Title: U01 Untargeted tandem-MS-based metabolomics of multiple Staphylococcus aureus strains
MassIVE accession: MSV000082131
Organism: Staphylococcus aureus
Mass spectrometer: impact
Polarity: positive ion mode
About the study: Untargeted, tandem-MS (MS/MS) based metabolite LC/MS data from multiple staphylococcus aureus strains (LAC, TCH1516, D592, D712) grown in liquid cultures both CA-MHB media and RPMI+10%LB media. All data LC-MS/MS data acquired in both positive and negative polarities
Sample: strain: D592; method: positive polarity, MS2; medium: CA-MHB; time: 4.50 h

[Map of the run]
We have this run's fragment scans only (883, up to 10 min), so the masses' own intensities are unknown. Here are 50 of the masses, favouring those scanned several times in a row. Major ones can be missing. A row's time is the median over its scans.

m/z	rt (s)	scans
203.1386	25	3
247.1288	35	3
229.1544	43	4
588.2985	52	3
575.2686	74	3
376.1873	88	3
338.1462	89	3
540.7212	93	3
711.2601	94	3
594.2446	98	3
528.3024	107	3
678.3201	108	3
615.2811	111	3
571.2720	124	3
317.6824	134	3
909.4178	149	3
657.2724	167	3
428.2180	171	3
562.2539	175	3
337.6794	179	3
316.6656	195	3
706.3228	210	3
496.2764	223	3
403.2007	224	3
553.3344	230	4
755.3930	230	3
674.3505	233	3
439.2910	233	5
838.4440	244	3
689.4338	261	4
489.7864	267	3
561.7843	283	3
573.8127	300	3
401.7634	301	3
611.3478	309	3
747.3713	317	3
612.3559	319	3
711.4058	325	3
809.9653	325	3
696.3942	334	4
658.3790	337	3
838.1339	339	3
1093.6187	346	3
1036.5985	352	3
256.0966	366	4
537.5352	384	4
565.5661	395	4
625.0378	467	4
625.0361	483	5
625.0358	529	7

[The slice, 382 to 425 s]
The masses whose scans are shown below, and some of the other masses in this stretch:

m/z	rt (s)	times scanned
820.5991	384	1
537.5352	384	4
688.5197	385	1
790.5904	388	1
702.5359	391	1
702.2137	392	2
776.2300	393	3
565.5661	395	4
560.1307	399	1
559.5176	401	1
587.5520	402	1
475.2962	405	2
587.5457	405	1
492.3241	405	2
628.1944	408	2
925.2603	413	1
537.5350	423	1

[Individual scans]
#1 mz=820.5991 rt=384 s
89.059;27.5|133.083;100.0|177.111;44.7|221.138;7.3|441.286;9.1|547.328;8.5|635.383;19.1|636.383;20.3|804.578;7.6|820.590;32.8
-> Tentative composition C40H86NO15+. This spectrum alone may not be enough to confirm it.

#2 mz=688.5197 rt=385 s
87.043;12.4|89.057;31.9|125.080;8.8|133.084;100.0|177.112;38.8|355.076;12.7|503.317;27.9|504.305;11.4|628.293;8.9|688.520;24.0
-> Tentative composition C34H74NO12+. A better scan would help confirm this. Much of the strong signal is not assigned to this ion.

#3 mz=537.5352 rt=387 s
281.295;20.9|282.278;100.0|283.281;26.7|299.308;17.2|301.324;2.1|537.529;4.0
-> Tentatively N-[2-(hexadecanoylamino)ethyl]hexadecanamide, CCCCCCCCCCCCCCCC(=O)NCCNC(=O)CCCCCCCCCCCCCCC or a related isomer (C34H68N2O2, [M+H]+). Estimated probability 0.68. Class: Fatty Acyls.
Annotated peaks: 281.295 C18H37N2+; 282.278 C18H36NO+; 537.529 precursor

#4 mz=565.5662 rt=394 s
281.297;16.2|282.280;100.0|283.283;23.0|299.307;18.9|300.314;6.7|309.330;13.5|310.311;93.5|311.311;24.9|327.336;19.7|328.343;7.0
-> Likely N-[2-(hexadecanoylamino)ethyl]octadecanamide, CCCCCCCCCCCCCCCCCC(=O)NCCNC(=O)CCCCCCCCCCCCCCC or a close isomer (C36H72N2O2, [M+H]+). Estimated probability 0.72. Class: Fatty Acyls.
Annotated peaks: 282.280 C18H36NO+; 310.311 C20H40NO+; 327.336 C20H43N2O+

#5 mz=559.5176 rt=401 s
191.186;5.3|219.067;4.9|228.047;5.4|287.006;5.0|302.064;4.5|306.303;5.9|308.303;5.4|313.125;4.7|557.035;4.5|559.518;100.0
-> Ion formula C34H68N2NaO2+; adduct and structure open. This ion alone may not settle the call.

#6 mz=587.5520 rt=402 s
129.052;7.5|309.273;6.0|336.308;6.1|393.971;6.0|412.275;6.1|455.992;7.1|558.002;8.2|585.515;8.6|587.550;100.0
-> Ion formula C36H72N2NaO2+; adduct and structure open. This ion alone may not settle the call.

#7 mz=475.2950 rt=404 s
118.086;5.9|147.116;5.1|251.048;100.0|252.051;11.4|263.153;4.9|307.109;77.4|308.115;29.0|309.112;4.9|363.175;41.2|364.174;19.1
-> Ion C28H44O4P+, likely [M+H]+ of C28H43O4P; structure open.

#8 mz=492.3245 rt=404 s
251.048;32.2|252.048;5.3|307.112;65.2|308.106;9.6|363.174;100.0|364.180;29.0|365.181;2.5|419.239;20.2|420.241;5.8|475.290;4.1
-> Elutes with scan 7, and together they fit one molecule, C28H43O4P, as [M+H]+ there and [M+NH4]+ here. The ion is then C28H47NO4P+.

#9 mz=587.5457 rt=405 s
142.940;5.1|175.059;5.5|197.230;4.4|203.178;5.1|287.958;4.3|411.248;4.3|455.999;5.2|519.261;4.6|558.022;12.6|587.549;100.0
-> Ion formula C36H72N2NaO2+; adduct and structure open. This ion alone may not settle the call.

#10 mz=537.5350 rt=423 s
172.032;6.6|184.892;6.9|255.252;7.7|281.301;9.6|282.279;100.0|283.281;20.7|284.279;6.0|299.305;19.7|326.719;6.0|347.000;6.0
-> Tentatively N-[2-(hexadecanoylamino)ethyl]hexadecanamide, CCCCCCCCCCCCCCCC(=O)NCCNC(=O)CCCCCCCCCCCCCCC or a related isomer (C34H68N2O2, [M+H]+). Estimated probability 0.64. Class: Fatty Acyls.
Annotated peaks: 282.279 C18H36NO+; 299.305 C18H39N2O+

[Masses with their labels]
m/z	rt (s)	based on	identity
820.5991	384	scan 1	tentatively C40H86NO15+
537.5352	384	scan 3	tentatively N-[2-(hexadecanoylamino)ethyl]hexadecanamide or an isomer, C34H68N2O2 [M+H]+, usually a lab contaminant
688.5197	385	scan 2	tentatively C34H74NO12+ (the spectrum may be mixed)
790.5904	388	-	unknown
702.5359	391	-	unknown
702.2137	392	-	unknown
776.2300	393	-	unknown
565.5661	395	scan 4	likely N-[2-(hexadecanoylamino)ethyl]octadecanamide or an isomer, C36H72N2O2 [M+H]+, usually a lab contaminant
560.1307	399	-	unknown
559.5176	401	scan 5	probably C34H68N2NaO2+
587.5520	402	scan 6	probably C36H72N2NaO2+
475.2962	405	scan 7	probably C28H43O4P [M+H]+
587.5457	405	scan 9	probably C36H72N2NaO2+
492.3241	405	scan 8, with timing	probably [M+NH4]+ of the molecule that gives 475.2962 (C28H43O4P)
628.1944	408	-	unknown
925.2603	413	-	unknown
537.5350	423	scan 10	tentatively N-[2-(hexadecanoylamino)ethyl]hexadecanamide or an isomer, C34H68N2O2 [M+H]+, usually a lab contaminant

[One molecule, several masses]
- At 405 s, 2 masses probably come from one molecule, C28H43O4P: 475.2962 [M+H]+ and 492.3241 [M+NH4]+.